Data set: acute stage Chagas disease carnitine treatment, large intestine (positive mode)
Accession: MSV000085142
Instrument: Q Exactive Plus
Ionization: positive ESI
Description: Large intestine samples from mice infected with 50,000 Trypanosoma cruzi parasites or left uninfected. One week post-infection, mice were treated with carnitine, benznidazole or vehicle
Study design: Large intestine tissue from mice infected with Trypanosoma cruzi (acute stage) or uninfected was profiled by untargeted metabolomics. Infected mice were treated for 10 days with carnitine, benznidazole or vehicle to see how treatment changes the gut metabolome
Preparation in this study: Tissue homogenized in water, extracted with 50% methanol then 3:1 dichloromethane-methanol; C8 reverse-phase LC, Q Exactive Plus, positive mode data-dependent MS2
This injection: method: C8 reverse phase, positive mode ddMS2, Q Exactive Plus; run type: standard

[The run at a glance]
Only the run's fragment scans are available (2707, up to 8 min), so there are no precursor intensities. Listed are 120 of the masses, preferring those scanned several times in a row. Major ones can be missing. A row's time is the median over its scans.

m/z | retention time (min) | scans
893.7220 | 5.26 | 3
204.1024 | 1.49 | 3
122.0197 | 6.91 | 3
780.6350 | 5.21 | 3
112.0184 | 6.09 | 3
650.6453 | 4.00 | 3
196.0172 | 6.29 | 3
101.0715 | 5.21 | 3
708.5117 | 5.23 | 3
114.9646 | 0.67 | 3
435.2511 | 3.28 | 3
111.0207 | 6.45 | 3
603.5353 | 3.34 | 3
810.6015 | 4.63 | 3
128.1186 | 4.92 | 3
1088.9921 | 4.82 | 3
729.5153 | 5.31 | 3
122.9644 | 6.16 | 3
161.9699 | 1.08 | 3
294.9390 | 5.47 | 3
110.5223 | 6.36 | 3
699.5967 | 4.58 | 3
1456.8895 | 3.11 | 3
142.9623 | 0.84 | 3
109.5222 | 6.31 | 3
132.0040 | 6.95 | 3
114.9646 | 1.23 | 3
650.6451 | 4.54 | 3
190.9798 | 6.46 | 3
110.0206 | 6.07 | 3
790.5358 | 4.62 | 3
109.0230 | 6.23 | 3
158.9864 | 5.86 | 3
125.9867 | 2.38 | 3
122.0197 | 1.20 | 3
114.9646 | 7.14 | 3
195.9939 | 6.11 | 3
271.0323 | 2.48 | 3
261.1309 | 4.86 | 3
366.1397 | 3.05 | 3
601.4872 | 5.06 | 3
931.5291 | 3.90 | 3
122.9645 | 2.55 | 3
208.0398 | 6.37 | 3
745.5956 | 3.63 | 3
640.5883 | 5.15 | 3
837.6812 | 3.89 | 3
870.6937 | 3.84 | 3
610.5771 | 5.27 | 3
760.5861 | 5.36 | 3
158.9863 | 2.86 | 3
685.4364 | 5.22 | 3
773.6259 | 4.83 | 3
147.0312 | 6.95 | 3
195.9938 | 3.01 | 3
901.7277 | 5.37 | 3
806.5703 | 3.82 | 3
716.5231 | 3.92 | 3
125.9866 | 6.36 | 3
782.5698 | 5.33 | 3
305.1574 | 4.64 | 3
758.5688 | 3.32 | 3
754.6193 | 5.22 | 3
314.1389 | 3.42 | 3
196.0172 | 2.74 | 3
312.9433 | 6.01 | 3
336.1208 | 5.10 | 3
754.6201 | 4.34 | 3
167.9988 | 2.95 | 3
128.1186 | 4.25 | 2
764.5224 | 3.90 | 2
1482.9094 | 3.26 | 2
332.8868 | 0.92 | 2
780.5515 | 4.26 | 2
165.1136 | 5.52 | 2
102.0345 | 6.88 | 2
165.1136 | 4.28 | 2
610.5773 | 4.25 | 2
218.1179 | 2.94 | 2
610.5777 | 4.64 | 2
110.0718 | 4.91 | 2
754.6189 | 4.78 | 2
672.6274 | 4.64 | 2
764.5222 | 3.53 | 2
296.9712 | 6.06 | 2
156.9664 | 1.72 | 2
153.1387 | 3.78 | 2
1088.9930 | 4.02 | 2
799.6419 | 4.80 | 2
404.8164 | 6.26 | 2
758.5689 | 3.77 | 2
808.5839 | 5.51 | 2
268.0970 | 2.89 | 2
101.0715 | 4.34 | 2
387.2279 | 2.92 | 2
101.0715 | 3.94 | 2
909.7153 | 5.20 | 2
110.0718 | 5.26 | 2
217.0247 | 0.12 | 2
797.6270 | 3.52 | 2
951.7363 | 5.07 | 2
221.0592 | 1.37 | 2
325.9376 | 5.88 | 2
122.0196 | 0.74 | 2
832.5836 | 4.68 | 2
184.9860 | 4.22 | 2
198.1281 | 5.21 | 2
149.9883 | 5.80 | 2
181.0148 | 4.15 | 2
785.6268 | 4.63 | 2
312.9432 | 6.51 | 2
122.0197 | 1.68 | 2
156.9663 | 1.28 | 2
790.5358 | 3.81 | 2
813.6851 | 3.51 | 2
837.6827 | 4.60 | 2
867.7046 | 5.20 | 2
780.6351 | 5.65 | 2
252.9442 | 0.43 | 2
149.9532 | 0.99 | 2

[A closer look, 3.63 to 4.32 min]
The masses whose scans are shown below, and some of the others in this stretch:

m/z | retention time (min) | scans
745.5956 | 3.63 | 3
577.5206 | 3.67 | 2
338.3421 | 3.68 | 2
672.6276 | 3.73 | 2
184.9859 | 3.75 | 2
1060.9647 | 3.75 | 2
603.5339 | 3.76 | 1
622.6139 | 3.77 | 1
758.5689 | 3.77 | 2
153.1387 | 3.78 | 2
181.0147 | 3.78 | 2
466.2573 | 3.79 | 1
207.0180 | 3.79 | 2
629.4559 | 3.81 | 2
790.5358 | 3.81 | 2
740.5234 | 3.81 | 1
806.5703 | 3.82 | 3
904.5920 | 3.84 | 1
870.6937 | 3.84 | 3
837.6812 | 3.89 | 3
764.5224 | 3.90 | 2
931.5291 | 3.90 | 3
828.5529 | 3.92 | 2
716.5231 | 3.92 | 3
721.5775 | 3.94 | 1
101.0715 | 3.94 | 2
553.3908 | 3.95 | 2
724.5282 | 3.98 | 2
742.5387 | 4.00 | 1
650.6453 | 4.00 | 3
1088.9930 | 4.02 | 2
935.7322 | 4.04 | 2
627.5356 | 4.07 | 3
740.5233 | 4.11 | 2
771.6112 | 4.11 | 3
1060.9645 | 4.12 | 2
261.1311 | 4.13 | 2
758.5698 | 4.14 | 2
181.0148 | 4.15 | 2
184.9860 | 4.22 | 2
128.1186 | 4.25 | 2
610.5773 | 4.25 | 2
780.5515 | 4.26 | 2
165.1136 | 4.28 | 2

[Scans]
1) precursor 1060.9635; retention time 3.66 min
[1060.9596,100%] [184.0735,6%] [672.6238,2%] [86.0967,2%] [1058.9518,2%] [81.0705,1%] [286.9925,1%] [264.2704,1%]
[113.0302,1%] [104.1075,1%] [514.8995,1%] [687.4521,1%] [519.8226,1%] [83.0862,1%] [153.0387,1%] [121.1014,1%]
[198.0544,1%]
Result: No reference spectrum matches. Formula: undetermined. Fragments with one fitting formula: 121.1014 C9H13+, 104.1075 C5H14NO+, 86.0967 C5H12N+, 83.0862 C6H11+, 81.0705 C6H9+.

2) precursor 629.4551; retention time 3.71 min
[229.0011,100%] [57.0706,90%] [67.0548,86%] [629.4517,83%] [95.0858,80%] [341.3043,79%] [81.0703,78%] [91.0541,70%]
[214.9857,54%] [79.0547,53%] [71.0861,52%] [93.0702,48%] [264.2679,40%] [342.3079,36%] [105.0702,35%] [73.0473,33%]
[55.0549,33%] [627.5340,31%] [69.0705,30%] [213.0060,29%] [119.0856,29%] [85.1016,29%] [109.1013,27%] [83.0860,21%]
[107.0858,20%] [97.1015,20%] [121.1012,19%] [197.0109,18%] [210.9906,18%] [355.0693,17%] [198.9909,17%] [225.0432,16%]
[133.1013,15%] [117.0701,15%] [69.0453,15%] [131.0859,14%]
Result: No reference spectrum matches. Formula: undetermined. Fragments with one fitting formula: 133.1013 C10H13+, 131.0859 C10H11+, 121.1012 C9H13+, 119.0856 C9H11+, 117.0701 C9H9+, 109.1013 C8H13+, 107.0858 C8H11+, 105.0702 C8H9+, 97.1015 C7H13+, 95.0858 C7H11+, 93.0702 C7H9+, 91.0541 C7H7+, 85.1016 C6H13+, 83.0860 C6H11+, 81.0703 C6H9+, 79.0547 C6H7+, 71.0861 C5H11+, 69.0705 C5H9+, 69.0453 C3H5N2+, 67.0548 C5H7+.

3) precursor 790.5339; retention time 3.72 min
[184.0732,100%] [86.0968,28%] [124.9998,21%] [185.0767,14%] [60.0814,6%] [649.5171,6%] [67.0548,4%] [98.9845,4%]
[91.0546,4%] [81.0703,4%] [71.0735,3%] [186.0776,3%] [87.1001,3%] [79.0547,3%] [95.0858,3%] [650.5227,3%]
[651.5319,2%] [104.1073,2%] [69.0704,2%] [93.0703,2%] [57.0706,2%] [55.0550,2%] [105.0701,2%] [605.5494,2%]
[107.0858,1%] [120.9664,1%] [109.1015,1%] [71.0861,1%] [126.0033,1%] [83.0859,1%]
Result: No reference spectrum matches. Formula: undetermined. Fragments with one fitting formula: 86.0968 C5H12N+, 60.0814 C3H10N+.

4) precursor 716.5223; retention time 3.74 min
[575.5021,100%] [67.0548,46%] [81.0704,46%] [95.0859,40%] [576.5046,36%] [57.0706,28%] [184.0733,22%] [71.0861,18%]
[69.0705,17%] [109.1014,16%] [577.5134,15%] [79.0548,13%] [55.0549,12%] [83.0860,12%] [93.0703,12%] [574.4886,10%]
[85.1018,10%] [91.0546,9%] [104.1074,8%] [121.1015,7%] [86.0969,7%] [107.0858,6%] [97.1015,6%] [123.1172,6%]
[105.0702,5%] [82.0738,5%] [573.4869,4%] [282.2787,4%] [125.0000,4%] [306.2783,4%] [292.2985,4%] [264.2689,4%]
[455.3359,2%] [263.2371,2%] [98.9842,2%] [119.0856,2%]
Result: Composition C39H75NO8P+; not identified further. Class: Glycerophospholipids.
Peaks: 55.0549: C4H7+ | 57.0706: C4H9+ | 67.0548: C5H7+ | 69.0705: C5H9+ | 71.0861: C5H11+ | 79.0548: C6H7+ | 81.0704: C6H9+ | 83.0860: C6H11+ | 85.1018: C6H13+ | 86.0969: C5H12N+ | 91.0546: C7H7+ | 93.0703: C7H9+ | 95.0859: C7H11+ | 97.1015: C7H13+ | 104.1074: C5H14NO+ | 105.0702: C8H9+ | 107.0858: C8H11+ | 109.1014: C8H13+ | 121.1015: C9H13+ | 123.1172: C9H15+ | 125.0000: C2H6O4P+ | 184.0733: C5H15NO4P+ | 282.2787: C18H36NO+ | 573.4869: C37H65O4+

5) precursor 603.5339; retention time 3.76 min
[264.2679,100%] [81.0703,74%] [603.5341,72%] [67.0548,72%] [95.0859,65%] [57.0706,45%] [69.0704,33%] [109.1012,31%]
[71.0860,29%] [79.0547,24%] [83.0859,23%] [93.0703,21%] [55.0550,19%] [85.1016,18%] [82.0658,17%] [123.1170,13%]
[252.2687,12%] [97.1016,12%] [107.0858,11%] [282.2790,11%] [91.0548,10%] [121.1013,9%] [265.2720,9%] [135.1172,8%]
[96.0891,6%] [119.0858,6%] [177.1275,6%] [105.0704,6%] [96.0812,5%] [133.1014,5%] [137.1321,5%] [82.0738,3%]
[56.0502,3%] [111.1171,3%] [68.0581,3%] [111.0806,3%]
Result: Composition C39H71O4+; not identified further.
Peaks: 55.0550: C4H7+ | 57.0706: C4H9+ | 67.0548: C5H7+ | 69.0704: C5H9+ | 71.0860: C5H11+ | 79.0547: C6H7+ | 81.0703: C6H9+ | 83.0859: C6H11+ | 85.1016: C6H13+ | 91.0548: C7H7+ | 93.0703: C7H9+ | 95.0859: C7H11+ | 97.1016: C7H13+ | 105.0704: C8H9+ | 107.0858: C8H11+ | 109.1012: C8H13+ | 119.0858: C9H11+ | 121.1013: C9H13+ | 123.1170: C9H15+ | 133.1014: C10H13+ | 135.1172: C10H15+ | 137.1321: C10H17+ | 177.1275: C12H17O+ | 603.5341: precursor

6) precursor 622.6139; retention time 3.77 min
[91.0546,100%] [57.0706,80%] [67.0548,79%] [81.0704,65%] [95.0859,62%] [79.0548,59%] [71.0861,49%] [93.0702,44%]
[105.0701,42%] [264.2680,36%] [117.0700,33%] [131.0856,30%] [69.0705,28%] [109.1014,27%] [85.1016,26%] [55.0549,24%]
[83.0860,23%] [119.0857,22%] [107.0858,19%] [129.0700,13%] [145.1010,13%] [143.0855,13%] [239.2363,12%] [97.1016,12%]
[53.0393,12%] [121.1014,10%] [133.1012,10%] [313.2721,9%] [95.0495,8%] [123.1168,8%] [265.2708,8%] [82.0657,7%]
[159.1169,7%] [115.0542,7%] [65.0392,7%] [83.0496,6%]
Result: Composition C40H80NO3+; not identified further.
Peaks: 53.0393: C4H5+ | 55.0549: C4H7+ | 57.0706: C4H9+ | 65.0392: C5H5+ | 67.0548: C5H7+ | 69.0705: C5H9+ | 71.0861: C5H11+ | 79.0548: C6H7+ | 81.0704: C6H9+ | 82.0657: C5H8N+ | 83.0496: C5H7O+ | 83.0860: C6H11+ | 85.1016: C6H13+ | 91.0546: C7H7+ | 93.0702: C7H9+ | 95.0495: C6H7O+ | 95.0859: C7H11+ | 97.1016: C7H13+ | 105.0701: C8H9+ | 107.0858: C8H11+ | 109.1014: C8H13+ | 115.0542: C9H7+ | 117.0700: C9H9+ | 119.0857: C9H11+ | 121.1014: C9H13+ | 123.1168: C9H15+ | 129.0700: C10H9+ | 131.0856: C10H11+ | 133.1012: C10H13+ | 143.0855: C11H11+ | 145.1010: C11H13+ | 159.1169: C12H15+

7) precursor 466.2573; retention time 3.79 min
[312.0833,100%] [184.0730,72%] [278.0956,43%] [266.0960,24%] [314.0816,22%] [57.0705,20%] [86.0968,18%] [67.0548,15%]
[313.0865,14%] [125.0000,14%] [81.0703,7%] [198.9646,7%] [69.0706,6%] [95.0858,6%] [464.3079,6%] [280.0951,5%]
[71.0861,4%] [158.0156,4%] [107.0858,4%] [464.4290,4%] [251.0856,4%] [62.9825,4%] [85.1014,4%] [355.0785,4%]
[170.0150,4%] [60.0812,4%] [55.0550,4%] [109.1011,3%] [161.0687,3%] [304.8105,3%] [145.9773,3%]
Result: Best ion formula, uncertain: C21H41NO8P+.

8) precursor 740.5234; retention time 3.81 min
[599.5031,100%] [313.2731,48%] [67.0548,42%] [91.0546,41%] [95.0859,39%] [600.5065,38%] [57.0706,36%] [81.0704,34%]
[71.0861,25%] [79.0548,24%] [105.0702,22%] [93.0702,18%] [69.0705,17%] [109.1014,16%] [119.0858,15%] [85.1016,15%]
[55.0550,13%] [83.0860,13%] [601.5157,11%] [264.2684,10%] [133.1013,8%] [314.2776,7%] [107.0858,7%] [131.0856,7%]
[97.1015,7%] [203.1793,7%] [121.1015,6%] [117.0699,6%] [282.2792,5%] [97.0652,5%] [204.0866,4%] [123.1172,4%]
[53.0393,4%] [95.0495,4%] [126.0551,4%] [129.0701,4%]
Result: Level 3: PE 36:4 | C41H74NO8P | [M+H]+.
Peaks: 55.0550: C4H7+ | 57.0706: C4H9+ | 67.0548: C5H7+ | 69.0705: C5H9+ | 71.0861: C5H11+ | 79.0548: C6H7+ | 81.0704: C6H9+ | 83.0860: C6H11+ | 85.1016: C6H13+ | 91.0546: C7H7+ | 93.0702: C7H9+ | 95.0859: C7H11+ | 97.0652: C6H9O+ | 97.1015: C7H13+ | 105.0702: C8H9+ | 107.0858: C8H11+ | 109.1014: C8H13+ | 117.0699: C9H9+ | 119.0858: C9H11+ | 121.1015: C9H13+ | 123.1172: C9H15+ | 131.0856: C10H11+ | 133.1013: C10H13+ | 203.1793: C15H23+ | 204.0866: C8H14NO5+ | 264.2684: C18H34N+ | 282.2792: C18H36NO+ | 313.2731: C19H37O3+ | 599.5031: C39H67O4+

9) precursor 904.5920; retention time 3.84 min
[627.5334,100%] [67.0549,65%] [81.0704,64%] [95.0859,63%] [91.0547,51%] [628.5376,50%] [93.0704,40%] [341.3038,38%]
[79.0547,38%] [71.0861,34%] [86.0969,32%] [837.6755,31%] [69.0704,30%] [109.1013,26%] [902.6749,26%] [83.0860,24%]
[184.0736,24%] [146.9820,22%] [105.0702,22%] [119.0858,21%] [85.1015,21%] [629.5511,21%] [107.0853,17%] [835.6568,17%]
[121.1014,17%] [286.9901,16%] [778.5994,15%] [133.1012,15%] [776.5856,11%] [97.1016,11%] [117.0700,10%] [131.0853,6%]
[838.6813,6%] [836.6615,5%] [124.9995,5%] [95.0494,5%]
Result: Best ion formula, uncertain: C47H87NO13P+.
Peaks: 67.0549: C5H7+ | 69.0704: C5H9+ | 71.0861: C5H11+ | 79.0547: C6H7+ | 81.0704: C6H9+ | 83.0860: C6H11+ | 85.1015: C6H13+ | 91.0547: C7H7+ | 93.0704: C7H9+ | 95.0494: C6H7O+ | 95.0859: C7H11+ | 97.1016: C7H13+ | 105.0702: C8H9+ | 107.0853: C8H11+ | 109.1013: C8H13+ | 117.0700: C9H9+ | 119.0858: C9H11+ | 121.1014: C9H13+ | 124.9995: C2H6O4P+ | 131.0853: C10H11+ | 133.1012: C10H13+ | 184.0736: C5H15NO4P+ | 629.5511: C41H73O4+

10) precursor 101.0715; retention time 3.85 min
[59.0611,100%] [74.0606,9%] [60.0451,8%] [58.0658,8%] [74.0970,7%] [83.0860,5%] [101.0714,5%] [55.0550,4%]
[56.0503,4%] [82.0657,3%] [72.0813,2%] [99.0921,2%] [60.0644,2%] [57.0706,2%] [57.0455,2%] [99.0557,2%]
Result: Ion C4H9N2O+, likely [M+H]+ of C4H8N2O; structure open.
Peaks: 58.0658: C3H8N+ (loss of HNCO) | 59.0611: C2H7N2+ (loss of C2H2O) | 60.0451: C2H6NO+ (loss of C2H3N) | 74.0606: C3H8NO+ (loss of HCN) | 101.0714: precursor
Possible structures for C4H8N2O [M+H]+ (probability): CC(=O)N(C)C=N (in silico) 0.20 | none of these 0.80

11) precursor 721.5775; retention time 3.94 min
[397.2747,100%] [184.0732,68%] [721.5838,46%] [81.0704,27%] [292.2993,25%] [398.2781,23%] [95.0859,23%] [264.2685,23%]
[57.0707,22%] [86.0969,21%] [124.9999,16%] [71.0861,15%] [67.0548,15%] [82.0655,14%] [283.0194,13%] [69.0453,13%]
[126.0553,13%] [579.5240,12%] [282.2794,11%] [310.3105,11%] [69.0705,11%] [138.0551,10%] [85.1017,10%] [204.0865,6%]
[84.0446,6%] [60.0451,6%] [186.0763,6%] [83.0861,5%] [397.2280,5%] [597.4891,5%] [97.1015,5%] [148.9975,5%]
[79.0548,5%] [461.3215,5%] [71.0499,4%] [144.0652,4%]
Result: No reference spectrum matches. Formula: undetermined. Fragments with one fitting formula: 138.0551 C7H8NO2+, 126.0553 C6H8NO2+, 95.0859 C7H11+, 86.0969 C5H12N+, 85.1017 C6H13+, 84.0446 C4H6NO+, 83.0861 C6H11+, 82.0655 C5H8N+, 81.0704 C6H9+, 71.0861 C5H11+, 69.0705 C5H9+, 69.0453 C3H5N2+, 67.0548 C5H7+, 60.0451 C2H6NO+.

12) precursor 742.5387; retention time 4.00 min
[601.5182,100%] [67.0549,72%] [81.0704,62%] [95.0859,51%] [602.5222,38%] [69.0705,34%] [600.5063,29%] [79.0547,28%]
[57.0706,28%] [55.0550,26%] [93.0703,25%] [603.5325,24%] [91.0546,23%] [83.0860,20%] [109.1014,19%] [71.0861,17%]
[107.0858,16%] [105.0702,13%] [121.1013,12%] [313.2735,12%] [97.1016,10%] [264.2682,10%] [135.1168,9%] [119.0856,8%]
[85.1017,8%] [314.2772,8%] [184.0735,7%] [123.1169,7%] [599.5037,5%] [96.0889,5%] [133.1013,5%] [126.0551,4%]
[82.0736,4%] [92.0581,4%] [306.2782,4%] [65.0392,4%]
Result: Composition C41H77NO8P+; not identified further.
Peaks: 55.0550: C4H7+ | 57.0706: C4H9+ | 67.0549: C5H7+ | 69.0705: C5H9+ | 71.0861: C5H11+ | 79.0547: C6H7+ | 81.0704: C6H9+ | 83.0860: C6H11+ | 85.1017: C6H13+ | 91.0546: C7H7+ | 93.0703: C7H9+ | 95.0859: C7H11+ | 97.1016: C7H13+ | 105.0702: C8H9+ | 107.0858: C8H11+ | 109.1014: C8H13+ | 119.0856: C9H11+ | 121.1013: C9H13+ | 123.1169: C9H15+ | 126.0551: C6H8NO2+ | 133.1013: C10H13+ | 135.1168: C10H15+ | 184.0735: C5H15NO4P+ | 264.2682: C18H34N+ | 313.2735: C19H37O3+ | 599.5037: C39H67O4+ | 601.5182: C39H69O4+

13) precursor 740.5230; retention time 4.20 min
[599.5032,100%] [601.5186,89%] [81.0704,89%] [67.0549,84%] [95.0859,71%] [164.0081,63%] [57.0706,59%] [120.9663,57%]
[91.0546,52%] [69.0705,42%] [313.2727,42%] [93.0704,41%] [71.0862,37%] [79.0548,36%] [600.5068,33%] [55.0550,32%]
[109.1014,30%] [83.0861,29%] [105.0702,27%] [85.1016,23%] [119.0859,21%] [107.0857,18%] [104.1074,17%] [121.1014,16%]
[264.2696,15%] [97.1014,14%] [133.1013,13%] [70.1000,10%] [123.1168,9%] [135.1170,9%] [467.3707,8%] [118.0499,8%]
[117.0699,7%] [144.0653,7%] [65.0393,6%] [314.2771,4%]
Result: phosphatidylethanolamine; PE 36:4; C41H74NO8P; [M+H]+.
Peaks: 55.0550: C4H7+ | 57.0706: C4H9+ | 65.0393: C5H5+ | 67.0549: C5H7+ | 69.0705: C5H9+ | 71.0862: C5H11+ | 79.0548: C6H7+ | 81.0704: C6H9+ | 83.0861: C6H11+ | 85.1016: C6H13+ | 91.0546: C7H7+ | 93.0704: C7H9+ | 95.0859: C7H11+ | 97.1014: C7H13+ | 105.0702: C8H9+ | 107.0857: C8H11+ | 109.1014: C8H13+ | 117.0699: C9H9+ | 118.0499: C4H8NO3+ | 119.0859: C9H11+ | 121.1014: C9H13+ | 123.1168: C9H15+ | 133.1013: C10H13+ | 135.1170: C10H15+ | 144.0653: C6H10NO3+ | 264.2696: C18H34N+ | 599.5032: C39H67O4+ | 601.5186: C39H69O4+

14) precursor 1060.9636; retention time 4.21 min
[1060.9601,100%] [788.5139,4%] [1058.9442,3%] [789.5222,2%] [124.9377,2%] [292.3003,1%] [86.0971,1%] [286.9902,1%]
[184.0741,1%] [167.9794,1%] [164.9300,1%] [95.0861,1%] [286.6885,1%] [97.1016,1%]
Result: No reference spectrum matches. Formula: undetermined. Fragments with one fitting formula: 97.1016 C7H13+, 95.0861 C7H11+, 86.0971 C5H12N+.

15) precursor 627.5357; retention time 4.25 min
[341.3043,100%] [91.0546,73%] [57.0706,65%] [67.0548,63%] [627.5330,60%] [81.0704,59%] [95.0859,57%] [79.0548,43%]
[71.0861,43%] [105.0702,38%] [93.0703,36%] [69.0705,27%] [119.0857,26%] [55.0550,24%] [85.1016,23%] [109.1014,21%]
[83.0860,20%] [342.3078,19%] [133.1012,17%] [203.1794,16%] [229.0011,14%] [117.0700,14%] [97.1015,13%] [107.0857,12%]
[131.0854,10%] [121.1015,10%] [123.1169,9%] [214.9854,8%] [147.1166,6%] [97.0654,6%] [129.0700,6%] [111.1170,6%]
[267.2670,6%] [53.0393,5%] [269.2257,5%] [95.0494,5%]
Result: Best ion formula, uncertain: C41H71O4+.
Peaks: 53.0393: C4H5+ | 55.0550: C4H7+ | 57.0706: C4H9+ | 67.0548: C5H7+ | 69.0705: C5H9+ | 71.0861: C5H11+ | 79.0548: C6H7+ | 81.0704: C6H9+ | 83.0860: C6H11+ | 85.1016: C6H13+ | 91.0546: C7H7+ | 93.0703: C7H9+ | 95.0494: C6H7O+ | 95.0859: C7H11+ | 97.0654: C6H9O+ | 97.1015: C7H13+ | 105.0702: C8H9+ | 107.0857: C8H11+ | 109.1014: C8H13+ | 111.1170: C8H15+ | 117.0700: C9H9+ | 119.0857: C9H11+ | 121.1015: C9H13+ | 123.1169: C9H15+ | 129.0700: C10H9+ | 131.0854: C10H11+ | 133.1012: C10H13+ | 147.1166: C11H15+ | 203.1794: C15H23+ | 627.5330: precursor

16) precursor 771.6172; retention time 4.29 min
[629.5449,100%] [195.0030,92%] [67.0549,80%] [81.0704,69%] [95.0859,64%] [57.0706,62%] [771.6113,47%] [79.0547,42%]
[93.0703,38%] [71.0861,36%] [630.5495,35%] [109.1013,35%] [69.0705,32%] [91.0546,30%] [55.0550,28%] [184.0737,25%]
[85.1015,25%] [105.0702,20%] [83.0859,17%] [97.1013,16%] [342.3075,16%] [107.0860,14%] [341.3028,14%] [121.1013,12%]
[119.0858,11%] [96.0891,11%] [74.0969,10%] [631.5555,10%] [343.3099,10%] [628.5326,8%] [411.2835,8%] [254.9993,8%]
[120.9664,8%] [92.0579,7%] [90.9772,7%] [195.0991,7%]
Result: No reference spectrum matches. Formula: undetermined. Fragments with one fitting formula: 121.1013 C9H13+, 119.0858 C9H11+, 109.1013 C8H13+, 107.0860 C8H11+, 105.0702 C8H9+, 97.1013 C7H13+, 95.0859 C7H11+, 93.0703 C7H9+, 91.0546 C7H7+, 85.1015 C6H13+, 83.0859 C6H11+, 81.0704 C6H9+, 79.0547 C6H7+, 74.0969 C4H12N+, 71.0861 C5H11+, 69.0705 C5H9+, 67.0549 C5H7+.

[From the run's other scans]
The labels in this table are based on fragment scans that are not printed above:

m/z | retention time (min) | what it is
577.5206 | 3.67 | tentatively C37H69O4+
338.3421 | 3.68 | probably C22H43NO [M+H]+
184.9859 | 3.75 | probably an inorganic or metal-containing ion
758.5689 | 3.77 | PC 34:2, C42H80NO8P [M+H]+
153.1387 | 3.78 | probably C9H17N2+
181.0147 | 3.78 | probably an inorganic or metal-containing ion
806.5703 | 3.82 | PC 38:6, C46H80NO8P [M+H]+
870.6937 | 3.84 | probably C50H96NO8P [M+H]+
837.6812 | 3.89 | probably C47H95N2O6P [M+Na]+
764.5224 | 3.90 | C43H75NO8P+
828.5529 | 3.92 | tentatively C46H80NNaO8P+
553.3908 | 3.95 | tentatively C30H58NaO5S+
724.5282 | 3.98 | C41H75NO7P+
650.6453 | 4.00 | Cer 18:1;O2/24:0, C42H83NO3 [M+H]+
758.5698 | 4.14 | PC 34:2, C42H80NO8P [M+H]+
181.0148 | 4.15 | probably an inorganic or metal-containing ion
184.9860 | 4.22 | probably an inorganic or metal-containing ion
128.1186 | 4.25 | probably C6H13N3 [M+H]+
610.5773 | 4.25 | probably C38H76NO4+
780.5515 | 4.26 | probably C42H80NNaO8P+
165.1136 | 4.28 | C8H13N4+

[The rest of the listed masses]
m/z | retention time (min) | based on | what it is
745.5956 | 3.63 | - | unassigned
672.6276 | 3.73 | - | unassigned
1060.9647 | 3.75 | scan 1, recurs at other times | unassigned (perhaps background, or a peak's tail)
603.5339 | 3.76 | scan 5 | C39H71O4+
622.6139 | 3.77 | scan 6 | C40H80NO3+
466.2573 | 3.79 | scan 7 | tentatively C21H41NO8P+
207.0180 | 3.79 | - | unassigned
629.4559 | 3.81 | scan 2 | unassigned
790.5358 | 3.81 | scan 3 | unassigned
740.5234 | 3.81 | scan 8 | PE 36:4, C41H74NO8P [M+H]+
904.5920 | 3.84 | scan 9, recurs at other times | tentatively C47H87NO13P+ (perhaps background, or a peak's tail)
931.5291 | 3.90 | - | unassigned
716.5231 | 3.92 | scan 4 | C39H75NO8P+
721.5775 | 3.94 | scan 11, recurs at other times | unassigned (perhaps background, or a peak's tail)
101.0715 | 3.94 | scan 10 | probably C4H8N2O [M+H]+
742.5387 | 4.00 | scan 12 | C41H77NO8P+
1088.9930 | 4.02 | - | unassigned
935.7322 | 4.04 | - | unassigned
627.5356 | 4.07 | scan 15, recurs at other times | tentatively C41H71O4+ (perhaps background, or a peak's tail)
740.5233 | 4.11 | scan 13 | PE 36:4, C41H74NO8P [M+H]+
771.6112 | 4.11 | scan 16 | unassigned
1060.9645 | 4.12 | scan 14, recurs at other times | unassigned (perhaps background, or a peak's tail)
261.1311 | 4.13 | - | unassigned